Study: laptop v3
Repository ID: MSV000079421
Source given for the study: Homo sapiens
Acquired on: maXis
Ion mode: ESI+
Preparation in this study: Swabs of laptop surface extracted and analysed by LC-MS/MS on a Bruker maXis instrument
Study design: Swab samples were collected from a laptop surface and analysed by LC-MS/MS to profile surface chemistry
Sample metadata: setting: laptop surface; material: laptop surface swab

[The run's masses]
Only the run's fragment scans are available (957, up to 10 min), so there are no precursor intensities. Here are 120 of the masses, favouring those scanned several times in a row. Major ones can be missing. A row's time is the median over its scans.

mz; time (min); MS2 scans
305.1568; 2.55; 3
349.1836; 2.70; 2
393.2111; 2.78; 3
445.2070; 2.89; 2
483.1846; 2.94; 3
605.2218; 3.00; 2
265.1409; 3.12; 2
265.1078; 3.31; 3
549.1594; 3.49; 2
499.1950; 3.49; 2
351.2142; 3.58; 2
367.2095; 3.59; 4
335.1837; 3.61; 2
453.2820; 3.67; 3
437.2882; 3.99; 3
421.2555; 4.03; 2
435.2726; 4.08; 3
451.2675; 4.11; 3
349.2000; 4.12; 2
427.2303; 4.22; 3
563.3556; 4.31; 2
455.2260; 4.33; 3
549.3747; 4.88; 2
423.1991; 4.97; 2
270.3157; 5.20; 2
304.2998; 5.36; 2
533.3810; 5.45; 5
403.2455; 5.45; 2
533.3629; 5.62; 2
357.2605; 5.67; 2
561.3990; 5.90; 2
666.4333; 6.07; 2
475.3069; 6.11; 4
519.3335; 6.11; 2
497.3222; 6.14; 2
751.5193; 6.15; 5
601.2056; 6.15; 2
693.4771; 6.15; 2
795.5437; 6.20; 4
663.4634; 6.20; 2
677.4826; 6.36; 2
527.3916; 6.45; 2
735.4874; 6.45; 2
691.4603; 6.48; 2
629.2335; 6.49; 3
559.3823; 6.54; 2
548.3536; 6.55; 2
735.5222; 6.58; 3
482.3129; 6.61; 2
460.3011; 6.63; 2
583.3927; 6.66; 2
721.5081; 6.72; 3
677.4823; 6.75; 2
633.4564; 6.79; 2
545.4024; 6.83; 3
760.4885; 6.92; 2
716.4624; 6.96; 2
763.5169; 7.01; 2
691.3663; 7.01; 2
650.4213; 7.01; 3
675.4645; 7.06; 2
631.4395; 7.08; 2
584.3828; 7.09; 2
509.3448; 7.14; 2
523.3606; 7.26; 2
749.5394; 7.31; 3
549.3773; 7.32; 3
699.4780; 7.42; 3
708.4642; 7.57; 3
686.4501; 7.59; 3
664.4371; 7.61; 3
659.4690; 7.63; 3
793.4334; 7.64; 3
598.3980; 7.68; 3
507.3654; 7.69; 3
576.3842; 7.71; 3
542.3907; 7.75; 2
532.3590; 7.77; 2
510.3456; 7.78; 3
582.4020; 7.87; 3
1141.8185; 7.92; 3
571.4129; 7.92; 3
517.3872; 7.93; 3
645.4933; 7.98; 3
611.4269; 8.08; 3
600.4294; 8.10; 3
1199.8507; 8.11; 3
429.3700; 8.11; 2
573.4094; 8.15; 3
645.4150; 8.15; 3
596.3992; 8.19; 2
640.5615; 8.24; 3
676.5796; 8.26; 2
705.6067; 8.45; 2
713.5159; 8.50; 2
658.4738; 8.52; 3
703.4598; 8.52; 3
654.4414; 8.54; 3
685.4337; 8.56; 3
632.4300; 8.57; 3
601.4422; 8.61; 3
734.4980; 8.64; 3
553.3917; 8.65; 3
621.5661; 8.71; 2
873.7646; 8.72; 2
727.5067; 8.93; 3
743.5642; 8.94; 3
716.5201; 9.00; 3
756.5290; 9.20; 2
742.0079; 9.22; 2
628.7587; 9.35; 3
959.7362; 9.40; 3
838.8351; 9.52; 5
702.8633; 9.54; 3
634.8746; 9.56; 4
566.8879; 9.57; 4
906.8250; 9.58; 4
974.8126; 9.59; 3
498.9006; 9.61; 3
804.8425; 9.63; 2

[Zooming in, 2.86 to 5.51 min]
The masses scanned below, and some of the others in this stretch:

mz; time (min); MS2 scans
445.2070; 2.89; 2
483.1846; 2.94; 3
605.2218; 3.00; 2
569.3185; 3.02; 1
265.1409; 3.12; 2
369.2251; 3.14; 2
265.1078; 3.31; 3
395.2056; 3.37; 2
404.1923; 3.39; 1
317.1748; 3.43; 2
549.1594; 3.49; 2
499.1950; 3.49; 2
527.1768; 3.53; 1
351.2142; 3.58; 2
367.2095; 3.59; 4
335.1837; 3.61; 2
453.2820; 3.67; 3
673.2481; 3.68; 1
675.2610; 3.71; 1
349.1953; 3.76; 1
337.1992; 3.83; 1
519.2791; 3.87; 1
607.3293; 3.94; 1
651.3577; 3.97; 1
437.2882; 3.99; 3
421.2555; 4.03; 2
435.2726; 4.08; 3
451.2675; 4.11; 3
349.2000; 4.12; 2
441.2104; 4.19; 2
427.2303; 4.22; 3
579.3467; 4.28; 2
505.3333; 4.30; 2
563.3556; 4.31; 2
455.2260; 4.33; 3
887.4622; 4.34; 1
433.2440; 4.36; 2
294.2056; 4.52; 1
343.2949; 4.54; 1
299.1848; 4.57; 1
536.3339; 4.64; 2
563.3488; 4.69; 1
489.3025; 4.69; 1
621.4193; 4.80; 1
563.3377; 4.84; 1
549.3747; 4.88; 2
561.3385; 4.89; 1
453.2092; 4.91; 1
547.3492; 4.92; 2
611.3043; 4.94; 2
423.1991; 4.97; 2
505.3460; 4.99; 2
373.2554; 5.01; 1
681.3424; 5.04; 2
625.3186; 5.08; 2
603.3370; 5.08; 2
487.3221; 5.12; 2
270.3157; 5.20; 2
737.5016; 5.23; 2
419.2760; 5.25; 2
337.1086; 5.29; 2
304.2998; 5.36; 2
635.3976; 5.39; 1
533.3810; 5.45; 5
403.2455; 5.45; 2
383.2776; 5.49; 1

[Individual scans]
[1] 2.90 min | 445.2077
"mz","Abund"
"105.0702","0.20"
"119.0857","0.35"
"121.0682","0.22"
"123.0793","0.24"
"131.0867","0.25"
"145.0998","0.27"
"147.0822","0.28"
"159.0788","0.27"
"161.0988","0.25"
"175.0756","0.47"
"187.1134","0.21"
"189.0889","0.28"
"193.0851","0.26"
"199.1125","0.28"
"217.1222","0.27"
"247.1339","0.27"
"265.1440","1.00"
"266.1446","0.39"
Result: Tentatively dihydrophaseic acid 4-O-glucoside, CC(C=CC1(O)C2(C)COC1(C)CC(OC1OC(CO)C(O)C(O)C1O)C2)=CC(=O)O or a related isomer (C21H32O10, [M+H]+). Estimated probability 0.55. Class: Prenol lipids.
Annotated peaks: 105.0702 C8H9+; 119.0857 C9H11+; 175.0756 C11H11O2+; 193.0851 C11H13O3+; 199.1125 C14H15O+; 217.1222 C14H17O2+; 247.1339 C15H19O3+; 265.1440 C15H21O4+

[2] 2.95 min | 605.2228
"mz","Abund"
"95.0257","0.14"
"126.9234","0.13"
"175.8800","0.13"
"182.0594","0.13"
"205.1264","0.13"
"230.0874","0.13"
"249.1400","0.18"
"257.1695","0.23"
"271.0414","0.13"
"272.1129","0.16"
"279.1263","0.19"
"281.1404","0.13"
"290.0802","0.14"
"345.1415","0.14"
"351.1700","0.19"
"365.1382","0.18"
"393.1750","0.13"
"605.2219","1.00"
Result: Tentative composition C28H38NaO13+. A better scan would help confirm this.

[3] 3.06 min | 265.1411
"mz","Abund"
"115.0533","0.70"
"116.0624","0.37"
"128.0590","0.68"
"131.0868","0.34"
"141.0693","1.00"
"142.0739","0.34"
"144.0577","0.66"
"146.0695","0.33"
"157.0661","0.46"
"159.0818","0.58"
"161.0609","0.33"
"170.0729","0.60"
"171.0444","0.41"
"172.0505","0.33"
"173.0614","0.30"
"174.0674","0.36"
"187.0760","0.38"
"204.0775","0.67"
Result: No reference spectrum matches. Formula: undetermined.

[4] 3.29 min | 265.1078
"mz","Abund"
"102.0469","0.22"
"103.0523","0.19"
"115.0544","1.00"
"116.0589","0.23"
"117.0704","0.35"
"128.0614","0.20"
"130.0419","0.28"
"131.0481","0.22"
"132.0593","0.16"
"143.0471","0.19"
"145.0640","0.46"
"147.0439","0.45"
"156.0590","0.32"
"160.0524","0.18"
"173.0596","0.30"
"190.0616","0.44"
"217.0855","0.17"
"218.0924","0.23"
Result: Ion C14H17O5+, likely [M+H]+ of C14H16O5; structure open. Estimated probability 0.74.
Possible structures for C14H16O5 [M+H]+ (probability): COC(=O)C=CC=Cc1cc(OC)c(O)c(OC)c1, p=10%; something else, p=90%
Annotated peaks: 102.0469 C8H6+•; 115.0544 C9H7+; 117.0704 C9H9+; 128.0614 C10H8+•; 130.0419 C9H6O+•; 131.0481 C9H7O+; 145.0640 C10H9O+; 147.0439 C9H7O2+; 160.0524 C10H8O2+•; 173.0596 C11H9O2+ (C3H8O3 lost); 190.0616 C11H10O3+•; 217.0855 C13H13O3+ (CH4O2 lost); 218.0924 C13H14O3+•

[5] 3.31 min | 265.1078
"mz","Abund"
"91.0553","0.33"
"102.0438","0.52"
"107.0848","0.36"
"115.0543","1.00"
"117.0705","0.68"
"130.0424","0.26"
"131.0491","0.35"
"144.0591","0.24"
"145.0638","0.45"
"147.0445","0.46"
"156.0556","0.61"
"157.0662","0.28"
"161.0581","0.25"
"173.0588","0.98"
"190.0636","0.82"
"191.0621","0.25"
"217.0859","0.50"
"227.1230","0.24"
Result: Tentatively COC(=O)C=CC=Cc1cc(OC)c(O)c(OC)c1 (C14H16O5, [M+H]+).

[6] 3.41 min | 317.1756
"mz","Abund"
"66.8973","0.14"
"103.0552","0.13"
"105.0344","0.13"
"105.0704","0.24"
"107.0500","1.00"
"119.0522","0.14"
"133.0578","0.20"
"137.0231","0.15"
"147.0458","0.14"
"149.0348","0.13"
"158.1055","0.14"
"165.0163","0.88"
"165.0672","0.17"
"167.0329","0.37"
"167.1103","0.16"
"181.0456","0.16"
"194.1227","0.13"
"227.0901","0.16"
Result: Ion C19H25O4+, likely [M+H]+ of C19H24O4; structure open. Much of the strong signal is not assigned to this ion.

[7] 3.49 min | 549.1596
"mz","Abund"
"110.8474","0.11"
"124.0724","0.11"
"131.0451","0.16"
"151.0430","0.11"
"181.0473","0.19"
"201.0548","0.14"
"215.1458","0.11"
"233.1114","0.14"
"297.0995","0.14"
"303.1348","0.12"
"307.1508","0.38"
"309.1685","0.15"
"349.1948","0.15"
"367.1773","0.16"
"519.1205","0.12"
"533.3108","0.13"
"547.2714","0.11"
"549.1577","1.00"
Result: Tentative composition C24H30NaO13+. A better scan would help confirm this.

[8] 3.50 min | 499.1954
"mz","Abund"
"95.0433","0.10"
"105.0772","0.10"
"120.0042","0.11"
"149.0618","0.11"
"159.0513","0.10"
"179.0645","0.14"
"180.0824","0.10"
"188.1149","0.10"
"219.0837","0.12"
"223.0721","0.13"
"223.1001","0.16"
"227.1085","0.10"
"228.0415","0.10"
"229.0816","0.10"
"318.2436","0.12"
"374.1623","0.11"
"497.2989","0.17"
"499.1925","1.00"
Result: Tentative composition C25H32NaO9+. This ion alone may not settle the call.

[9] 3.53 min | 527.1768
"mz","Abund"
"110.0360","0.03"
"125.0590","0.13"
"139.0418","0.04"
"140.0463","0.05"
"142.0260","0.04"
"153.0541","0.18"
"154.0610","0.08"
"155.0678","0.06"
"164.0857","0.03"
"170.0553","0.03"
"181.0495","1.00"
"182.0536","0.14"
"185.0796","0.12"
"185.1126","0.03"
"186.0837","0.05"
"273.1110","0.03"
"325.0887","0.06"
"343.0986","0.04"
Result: Tentatively COc1cc(C(=O)OCC2OC(Oc3cc(OC)c(OC)c(OC)c3)C(O)C(O)C2O)cc(OC)c1O or a related isomer (C24H30O13, [M+H]+). Estimated probability 0.52. Class: Tannins.
Possible structures for C24H30O13 [M+H]+ (probability): COc1cc(C(=O)OCC2OC(Oc3cc(OC)c(OC)c(OC)c3)C(O)C(O)C2O)cc(OC)c1O, p=12%; COc1cc(OC)c(OC2OC(COC(=O)c3cc(OC)c(O)c(OC)c3)C(O)C(O)C2O)c(OC)c1 (in silico), p=4%; something else, p=84%
Annotated peaks: 125.0590 C7H9O2+; 153.0541 C8H9O3+; 181.0495 C9H9O4+; 185.0796 C9H13O4+

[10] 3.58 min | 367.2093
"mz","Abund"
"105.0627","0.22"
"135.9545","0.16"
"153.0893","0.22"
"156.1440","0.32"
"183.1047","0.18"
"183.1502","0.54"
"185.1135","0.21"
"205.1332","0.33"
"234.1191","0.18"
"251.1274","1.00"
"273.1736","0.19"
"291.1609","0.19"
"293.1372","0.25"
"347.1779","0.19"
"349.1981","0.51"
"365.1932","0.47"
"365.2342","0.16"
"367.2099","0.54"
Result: Tentative composition C20H31O6+. A better scan would help confirm this. Much of the strong signal is not assigned to this ion.

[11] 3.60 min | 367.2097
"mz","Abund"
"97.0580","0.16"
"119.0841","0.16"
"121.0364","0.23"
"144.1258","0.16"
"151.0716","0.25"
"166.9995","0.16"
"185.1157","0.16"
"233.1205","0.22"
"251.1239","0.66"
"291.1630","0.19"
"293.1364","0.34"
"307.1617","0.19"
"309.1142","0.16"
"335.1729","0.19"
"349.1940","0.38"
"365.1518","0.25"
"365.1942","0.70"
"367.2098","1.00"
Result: Tentative composition C18H32NaO6+. Much of the strong signal is not assigned to this ion.

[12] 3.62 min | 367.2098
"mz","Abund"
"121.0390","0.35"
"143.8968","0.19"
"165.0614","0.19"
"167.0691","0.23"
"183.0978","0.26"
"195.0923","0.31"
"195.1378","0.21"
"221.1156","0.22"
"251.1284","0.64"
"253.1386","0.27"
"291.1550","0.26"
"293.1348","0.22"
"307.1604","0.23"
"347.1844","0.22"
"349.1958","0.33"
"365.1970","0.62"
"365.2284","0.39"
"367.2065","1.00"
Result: Tentative composition C18H32NaO6+. A better scan would help confirm this. Much of the strong signal is not assigned to this ion.

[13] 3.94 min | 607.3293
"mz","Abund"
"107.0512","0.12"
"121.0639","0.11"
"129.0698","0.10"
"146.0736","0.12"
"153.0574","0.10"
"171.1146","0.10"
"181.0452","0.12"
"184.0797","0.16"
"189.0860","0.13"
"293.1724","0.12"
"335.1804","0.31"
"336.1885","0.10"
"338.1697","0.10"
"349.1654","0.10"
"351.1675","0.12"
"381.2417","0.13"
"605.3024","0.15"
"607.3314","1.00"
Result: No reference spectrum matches. Formula: undetermined. By mass alone: 129.0698 C10H9+.

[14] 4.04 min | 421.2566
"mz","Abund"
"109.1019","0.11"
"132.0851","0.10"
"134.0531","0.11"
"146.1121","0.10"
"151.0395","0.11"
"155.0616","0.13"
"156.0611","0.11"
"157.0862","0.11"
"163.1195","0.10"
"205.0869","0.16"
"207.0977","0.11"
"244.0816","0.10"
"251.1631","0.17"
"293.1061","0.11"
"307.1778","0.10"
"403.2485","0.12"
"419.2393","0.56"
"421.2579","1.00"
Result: Tentative composition C22H38NaO6+.

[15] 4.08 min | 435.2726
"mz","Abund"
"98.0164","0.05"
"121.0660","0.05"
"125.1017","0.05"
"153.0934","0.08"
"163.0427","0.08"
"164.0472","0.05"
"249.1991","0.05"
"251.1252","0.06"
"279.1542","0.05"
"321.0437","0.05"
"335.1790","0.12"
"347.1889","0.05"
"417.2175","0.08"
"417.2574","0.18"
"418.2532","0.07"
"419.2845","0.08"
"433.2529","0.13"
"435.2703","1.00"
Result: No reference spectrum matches. Formula: undetermined.

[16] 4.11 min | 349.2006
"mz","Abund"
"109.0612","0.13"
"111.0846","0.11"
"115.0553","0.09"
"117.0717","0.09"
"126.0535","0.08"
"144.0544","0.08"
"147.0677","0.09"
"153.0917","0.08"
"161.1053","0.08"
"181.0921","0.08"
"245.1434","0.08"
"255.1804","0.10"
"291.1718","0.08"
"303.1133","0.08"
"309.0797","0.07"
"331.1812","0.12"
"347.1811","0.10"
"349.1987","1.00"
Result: Tentative composition C20H29O5+. A better scan would help confirm this.

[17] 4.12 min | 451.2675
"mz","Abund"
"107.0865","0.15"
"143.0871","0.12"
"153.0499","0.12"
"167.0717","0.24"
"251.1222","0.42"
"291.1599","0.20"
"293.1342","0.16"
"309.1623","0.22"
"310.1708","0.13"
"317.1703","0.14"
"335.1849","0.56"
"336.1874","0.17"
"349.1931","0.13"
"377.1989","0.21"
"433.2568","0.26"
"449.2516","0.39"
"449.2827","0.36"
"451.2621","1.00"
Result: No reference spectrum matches. Formula: undetermined. Losses from the precursor: H2O to 433.2568. By mass alone: 107.0865 C8H11+.

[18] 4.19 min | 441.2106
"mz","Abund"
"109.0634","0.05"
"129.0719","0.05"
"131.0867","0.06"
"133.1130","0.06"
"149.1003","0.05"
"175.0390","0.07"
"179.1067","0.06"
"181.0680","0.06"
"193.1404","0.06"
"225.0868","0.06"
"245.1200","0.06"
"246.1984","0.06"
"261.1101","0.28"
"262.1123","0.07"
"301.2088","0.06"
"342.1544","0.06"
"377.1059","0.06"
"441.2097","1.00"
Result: Tentative composition C20H34NaO9+. This ion alone may not settle the call.

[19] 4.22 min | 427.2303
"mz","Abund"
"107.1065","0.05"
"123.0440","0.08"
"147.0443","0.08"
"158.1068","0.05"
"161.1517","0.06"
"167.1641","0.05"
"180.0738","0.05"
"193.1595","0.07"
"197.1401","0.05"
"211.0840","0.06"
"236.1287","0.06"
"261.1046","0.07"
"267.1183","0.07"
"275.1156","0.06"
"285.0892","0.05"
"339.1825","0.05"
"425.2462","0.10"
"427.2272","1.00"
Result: Tentative composition C20H36NaO8+. This ion alone may not settle the call.

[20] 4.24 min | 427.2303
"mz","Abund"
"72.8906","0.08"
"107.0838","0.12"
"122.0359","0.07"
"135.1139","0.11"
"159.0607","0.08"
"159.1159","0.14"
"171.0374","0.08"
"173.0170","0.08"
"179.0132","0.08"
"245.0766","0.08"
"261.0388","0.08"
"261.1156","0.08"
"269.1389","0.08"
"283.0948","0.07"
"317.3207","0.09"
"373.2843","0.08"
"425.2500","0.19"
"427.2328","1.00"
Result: Tentative composition C20H36NaO8+. This ion alone may not settle the call.

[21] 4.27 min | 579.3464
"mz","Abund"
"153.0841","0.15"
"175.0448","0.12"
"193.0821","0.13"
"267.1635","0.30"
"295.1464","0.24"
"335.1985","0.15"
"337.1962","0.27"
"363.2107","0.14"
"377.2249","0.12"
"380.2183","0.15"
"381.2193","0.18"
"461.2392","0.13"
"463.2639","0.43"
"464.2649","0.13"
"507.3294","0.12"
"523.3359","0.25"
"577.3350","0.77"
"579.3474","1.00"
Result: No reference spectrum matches. Formula: undetermined.

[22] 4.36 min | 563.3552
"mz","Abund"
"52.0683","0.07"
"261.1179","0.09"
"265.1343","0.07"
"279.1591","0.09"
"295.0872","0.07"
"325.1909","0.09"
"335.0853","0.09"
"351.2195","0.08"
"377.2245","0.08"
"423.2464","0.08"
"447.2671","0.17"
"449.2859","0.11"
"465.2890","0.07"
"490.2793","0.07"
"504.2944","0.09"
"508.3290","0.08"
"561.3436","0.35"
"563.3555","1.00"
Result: Tentative composition C30H52NaO8+. A better scan would help confirm this.

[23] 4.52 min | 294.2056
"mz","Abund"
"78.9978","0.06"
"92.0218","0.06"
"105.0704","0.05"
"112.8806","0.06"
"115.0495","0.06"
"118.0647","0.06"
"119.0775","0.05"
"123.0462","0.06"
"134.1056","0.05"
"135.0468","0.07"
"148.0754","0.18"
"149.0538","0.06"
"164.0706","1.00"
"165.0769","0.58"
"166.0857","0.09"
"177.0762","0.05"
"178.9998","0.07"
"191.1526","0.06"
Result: Ion C17H28NO3+, likely [M+H]+ of C17H27NO3; structure open. Estimated probability 0.79.
Annotated peaks: 105.0704 C8H9+; 118.0647 C8H8N+; 148.0754 C9H10NO+; 164.0706 C9H10NO2+; 166.0857 C9H12NO2+

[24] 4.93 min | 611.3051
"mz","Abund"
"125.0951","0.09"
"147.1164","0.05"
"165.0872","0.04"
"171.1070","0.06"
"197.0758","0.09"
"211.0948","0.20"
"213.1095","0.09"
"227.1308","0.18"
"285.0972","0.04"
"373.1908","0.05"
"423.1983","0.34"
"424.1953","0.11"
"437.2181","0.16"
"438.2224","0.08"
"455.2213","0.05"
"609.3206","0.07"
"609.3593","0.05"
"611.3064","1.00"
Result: Tentative composition C29H48NaO12+.
Annotated peaks: 125.0951 C8H13O+; 147.1164 C11H15+; 211.0948 C9H16NaO4+; 213.1095 C9H18NaO4+; 285.0972 C13H17O7+; 423.1983 C20H32NaO8+; 437.2181 C23H33O8+; 611.3064 C29H48NaO12+ precursor

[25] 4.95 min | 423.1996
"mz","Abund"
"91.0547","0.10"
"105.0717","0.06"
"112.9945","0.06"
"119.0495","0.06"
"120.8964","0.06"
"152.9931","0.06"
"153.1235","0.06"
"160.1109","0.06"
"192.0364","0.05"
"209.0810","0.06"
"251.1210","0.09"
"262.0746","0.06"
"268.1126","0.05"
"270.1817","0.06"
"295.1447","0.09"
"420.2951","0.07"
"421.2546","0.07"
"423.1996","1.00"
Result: Tentative composition C20H32NaO8+. This ion alone may not settle the call.

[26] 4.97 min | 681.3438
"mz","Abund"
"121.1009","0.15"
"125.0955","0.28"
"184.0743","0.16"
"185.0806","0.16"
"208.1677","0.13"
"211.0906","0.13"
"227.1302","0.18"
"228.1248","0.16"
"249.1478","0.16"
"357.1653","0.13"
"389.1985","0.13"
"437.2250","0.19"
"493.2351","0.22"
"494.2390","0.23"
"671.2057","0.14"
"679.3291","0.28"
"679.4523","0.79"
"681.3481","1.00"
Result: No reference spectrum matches. Formula: undetermined. By mass alone: 121.1009 C9H13+.

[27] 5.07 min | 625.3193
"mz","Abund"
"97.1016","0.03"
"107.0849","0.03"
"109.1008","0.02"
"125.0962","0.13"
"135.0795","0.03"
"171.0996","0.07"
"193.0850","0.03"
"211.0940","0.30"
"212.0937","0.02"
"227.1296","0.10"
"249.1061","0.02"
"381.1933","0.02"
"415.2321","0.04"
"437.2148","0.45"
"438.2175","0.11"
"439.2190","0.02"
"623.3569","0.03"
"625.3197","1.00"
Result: Tentative composition C30H50NaO12+.
Annotated peaks: 97.1016 C7H13+; 107.0849 C8H11+; 109.1008 C8H13+; 125.0962 C8H13O+; 135.0795 C9H11O+; 171.0996 C7H16NaO3+; 193.0850 C11H13O3+; 211.0940 C9H16NaO4+; 625.3197 C30H50NaO12+ precursor

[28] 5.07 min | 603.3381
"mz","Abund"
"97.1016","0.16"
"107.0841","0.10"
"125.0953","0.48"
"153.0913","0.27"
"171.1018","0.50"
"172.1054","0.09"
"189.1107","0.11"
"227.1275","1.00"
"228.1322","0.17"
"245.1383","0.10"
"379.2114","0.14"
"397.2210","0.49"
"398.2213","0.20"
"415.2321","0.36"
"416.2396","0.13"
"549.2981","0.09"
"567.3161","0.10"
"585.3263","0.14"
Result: Tentative composition C30H51O12+.
Annotated peaks: 97.1016 C7H13+; 125.0953 C8H13O+; 153.0913 C9H13O2+; 171.1018 C9H15O3+; 227.1275 C12H19O4+; 245.1383 C12H21O5+; 379.2114 C21H31O6+; 397.2210 C21H33O7+; 415.2321 C21H35O8+; 416.2396 C21H36O8+•; 567.3161 C30H47O10+ (2 H2O lost); 585.3263 C30H49O11+ (H2O lost)

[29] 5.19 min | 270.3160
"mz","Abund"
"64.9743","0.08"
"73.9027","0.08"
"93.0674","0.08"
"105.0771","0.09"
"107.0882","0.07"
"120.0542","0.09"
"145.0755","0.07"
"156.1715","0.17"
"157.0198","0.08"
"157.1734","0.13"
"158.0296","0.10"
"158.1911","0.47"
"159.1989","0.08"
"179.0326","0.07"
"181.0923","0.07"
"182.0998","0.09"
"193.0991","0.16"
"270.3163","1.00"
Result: Tentative composition C18H40N+.

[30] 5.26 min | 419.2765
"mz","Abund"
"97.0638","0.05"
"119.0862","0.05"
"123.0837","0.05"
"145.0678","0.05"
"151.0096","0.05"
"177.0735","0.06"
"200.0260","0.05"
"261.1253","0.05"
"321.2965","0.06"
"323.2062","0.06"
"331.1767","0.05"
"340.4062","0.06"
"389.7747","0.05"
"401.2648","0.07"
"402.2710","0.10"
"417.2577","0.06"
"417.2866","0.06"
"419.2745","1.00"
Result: Tentative composition C23H40NaO5+.

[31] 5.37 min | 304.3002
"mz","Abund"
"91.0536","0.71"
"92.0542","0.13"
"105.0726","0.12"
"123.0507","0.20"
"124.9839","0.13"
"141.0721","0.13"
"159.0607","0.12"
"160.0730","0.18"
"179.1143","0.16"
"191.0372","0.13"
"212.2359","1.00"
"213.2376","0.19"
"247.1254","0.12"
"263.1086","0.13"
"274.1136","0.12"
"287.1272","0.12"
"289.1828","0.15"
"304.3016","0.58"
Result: Tentatively Benzododecinium, CCCCCCCCCCCC[N+](C)(C)Cc1ccccc1 or a related isomer (C21H38N, [M]+). Much of the strong signal is not assigned to this ion.

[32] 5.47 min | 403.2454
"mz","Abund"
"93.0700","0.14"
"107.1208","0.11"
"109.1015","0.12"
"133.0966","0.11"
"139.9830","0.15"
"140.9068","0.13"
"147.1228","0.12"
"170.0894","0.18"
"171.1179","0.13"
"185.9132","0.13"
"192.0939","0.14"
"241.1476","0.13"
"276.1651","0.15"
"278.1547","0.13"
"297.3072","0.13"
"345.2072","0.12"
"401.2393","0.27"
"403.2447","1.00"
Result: Tentative composition C22H36NaO5+. Much of the strong signal is not assigned to this ion.

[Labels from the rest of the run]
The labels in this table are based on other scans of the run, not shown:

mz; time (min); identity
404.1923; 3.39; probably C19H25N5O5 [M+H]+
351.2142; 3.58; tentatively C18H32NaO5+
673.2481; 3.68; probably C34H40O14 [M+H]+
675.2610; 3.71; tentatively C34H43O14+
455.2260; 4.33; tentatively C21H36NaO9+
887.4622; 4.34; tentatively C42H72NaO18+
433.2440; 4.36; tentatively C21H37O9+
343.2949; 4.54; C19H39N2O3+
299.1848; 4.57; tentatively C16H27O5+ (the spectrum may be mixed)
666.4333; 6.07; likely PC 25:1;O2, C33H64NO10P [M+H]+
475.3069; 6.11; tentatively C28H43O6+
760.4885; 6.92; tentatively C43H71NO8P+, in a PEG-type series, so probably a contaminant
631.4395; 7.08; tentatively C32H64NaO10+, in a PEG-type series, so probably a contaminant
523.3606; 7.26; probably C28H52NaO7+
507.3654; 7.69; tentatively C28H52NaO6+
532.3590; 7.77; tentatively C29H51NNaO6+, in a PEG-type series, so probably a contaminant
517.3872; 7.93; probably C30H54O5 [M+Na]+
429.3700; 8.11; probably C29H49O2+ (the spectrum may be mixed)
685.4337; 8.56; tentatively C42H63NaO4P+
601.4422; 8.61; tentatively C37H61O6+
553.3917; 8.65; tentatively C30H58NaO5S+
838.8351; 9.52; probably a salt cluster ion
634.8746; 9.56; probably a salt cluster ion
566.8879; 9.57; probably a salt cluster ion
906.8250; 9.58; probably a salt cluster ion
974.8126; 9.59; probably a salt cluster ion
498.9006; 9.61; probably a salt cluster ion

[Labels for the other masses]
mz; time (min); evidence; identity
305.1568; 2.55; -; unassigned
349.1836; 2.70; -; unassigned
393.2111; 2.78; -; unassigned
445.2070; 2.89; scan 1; tentatively dihydrophaseic acid 4-O-glucoside or an isomer, C21H32O10 [M+H]+
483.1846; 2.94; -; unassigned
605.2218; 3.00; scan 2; tentatively C28H38NaO13+
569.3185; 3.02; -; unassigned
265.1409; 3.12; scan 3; unassigned
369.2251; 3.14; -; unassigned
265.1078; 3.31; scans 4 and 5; tentatively COC(=O)C=CC=Cc1cc(OC)c(O)c(OC)c1, C14H16O5 [M+H]+
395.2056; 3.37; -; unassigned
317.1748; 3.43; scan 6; probably C19H24O4 [M+H]+ (the spectrum may be mixed)
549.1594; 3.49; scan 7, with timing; probably [M+Na]+ of the molecule that gives 527.1768 (C24H30O13)
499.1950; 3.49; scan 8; tentatively C25H32NaO9+
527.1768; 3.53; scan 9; tentatively COc1cc(C(=O)OCC2OC(Oc3cc(OC)c(OC)c(OC)c3)C(O)C(O)C2O)cc(OC)c1O or an isomer, C24H30O13 [M+H]+
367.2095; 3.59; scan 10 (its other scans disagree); tentatively C20H31O6+ (the spectrum may be mixed)
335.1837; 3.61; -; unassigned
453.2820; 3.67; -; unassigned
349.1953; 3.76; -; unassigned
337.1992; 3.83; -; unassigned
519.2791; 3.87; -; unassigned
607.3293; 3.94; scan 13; unassigned
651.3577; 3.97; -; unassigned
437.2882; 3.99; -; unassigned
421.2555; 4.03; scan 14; tentatively C22H38NaO6+
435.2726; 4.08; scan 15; unassigned
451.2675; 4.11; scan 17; unassigned
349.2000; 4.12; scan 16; tentatively C20H29O5+
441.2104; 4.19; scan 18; tentatively C20H34NaO9+
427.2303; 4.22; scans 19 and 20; tentatively C20H36NaO8+
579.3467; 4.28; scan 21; unassigned
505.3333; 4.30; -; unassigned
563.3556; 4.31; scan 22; tentatively C30H52NaO8+
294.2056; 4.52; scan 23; probably C17H27NO3 [M+H]+
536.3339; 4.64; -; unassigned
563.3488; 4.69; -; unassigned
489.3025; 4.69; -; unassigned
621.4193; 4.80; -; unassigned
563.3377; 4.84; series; probably an ethoxylated polymer, in a series with steps of C2H4O
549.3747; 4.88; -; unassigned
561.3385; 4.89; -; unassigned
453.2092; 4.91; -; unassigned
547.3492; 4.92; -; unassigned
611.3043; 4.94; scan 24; tentatively C29H48NaO12+
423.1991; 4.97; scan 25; tentatively C20H32NaO8+
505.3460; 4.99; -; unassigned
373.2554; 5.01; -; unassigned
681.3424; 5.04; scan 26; unassigned
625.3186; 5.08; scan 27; tentatively C30H50NaO12+
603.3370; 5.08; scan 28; tentatively C30H51O12+
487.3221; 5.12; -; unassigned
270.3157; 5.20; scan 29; tentatively C18H40N+
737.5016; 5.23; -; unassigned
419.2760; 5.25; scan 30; tentatively C23H40NaO5+
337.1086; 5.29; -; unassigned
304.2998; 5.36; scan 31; tentatively Benzododecinium or an isomer, C21H38N [M]+ (the spectrum may be mixed), usually a lab contaminant
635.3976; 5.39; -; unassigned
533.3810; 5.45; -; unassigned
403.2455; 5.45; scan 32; tentatively C22H36NaO5+ (the spectrum may be mixed)
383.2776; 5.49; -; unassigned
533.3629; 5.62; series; probably an ethoxylated polymer, in a series with steps of C2H4O
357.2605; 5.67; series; probably an ethoxylated polymer, in a series with steps of C2H4O
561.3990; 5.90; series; probably an ethoxylated polymer, in a series with steps of C2H4O
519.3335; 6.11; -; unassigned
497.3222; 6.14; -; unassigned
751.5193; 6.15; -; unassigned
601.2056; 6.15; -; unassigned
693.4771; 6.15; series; probably an ethoxylated polymer, in a series with steps of C2H4O
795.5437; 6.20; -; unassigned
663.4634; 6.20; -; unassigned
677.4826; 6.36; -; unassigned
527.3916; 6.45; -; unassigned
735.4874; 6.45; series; probably an ethoxylated polymer, in a series with steps of C2H4O
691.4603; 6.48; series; probably an ethoxylated polymer, in a series with steps of C2H4O
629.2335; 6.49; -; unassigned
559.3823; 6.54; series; probably an ethoxylated polymer, in a series with steps of C2H4O
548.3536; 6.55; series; probably an ethoxylated polymer, in a series with steps of C2H4O
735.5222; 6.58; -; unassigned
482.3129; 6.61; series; probably an ethoxylated polymer, in a series with steps of C2H4O
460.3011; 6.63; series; probably an ethoxylated polymer, in a series with steps of C2H4O
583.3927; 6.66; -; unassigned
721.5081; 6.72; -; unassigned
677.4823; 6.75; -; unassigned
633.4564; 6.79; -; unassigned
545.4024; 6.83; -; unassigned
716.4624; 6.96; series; probably an ethoxylated polymer, in a series with steps of C2H4O
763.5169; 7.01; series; probably an ethoxylated polymer, in a series with steps of C2H4O
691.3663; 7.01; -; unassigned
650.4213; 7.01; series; probably an ethoxylated polymer, in a series with steps of C2H4O
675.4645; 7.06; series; probably an ethoxylated polymer, in a series with steps of C2H4O
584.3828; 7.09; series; probably an ethoxylated polymer, in a series with steps of C2H4O
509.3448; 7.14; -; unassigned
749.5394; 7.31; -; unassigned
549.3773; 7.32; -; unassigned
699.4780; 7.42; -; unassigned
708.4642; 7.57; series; probably an ethoxylated polymer, in a series with steps of C2H4O
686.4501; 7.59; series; probably an ethoxylated polymer, in a series with steps of C2H4O
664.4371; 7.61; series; probably an ethoxylated polymer, in a series with steps of C2H4O
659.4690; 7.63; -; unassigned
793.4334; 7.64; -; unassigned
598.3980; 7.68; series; probably an ethoxylated polymer, in a series with steps of C2H4O
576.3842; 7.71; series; probably an ethoxylated polymer, in a series with steps of C2H4O
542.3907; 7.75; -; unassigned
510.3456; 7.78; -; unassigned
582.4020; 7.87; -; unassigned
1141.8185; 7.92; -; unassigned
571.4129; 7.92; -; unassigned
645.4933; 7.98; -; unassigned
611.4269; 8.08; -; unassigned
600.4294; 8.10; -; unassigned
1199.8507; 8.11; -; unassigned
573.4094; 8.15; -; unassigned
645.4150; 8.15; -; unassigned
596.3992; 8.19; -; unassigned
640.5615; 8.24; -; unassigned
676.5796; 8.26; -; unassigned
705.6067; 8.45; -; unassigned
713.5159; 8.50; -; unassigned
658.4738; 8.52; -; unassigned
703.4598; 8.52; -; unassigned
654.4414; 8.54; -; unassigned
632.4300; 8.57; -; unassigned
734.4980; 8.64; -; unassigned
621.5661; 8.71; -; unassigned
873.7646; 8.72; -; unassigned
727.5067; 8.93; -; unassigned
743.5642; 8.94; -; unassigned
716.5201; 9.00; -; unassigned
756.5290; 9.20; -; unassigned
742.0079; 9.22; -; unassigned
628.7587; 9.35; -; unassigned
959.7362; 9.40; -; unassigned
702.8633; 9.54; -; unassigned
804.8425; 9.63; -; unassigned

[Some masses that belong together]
- At 3.53 min, 2 masses probably come from one molecule, tentatively COc1cc(C(=O)OCC2OC(Oc3cc(OC)c(OC)c(OC)c3)C(O)C(O)C2O)cc(OC)c1O or an isomer (C24H30O13): 527.1768 [M+H]+ and 549.1594 [M+Na]+.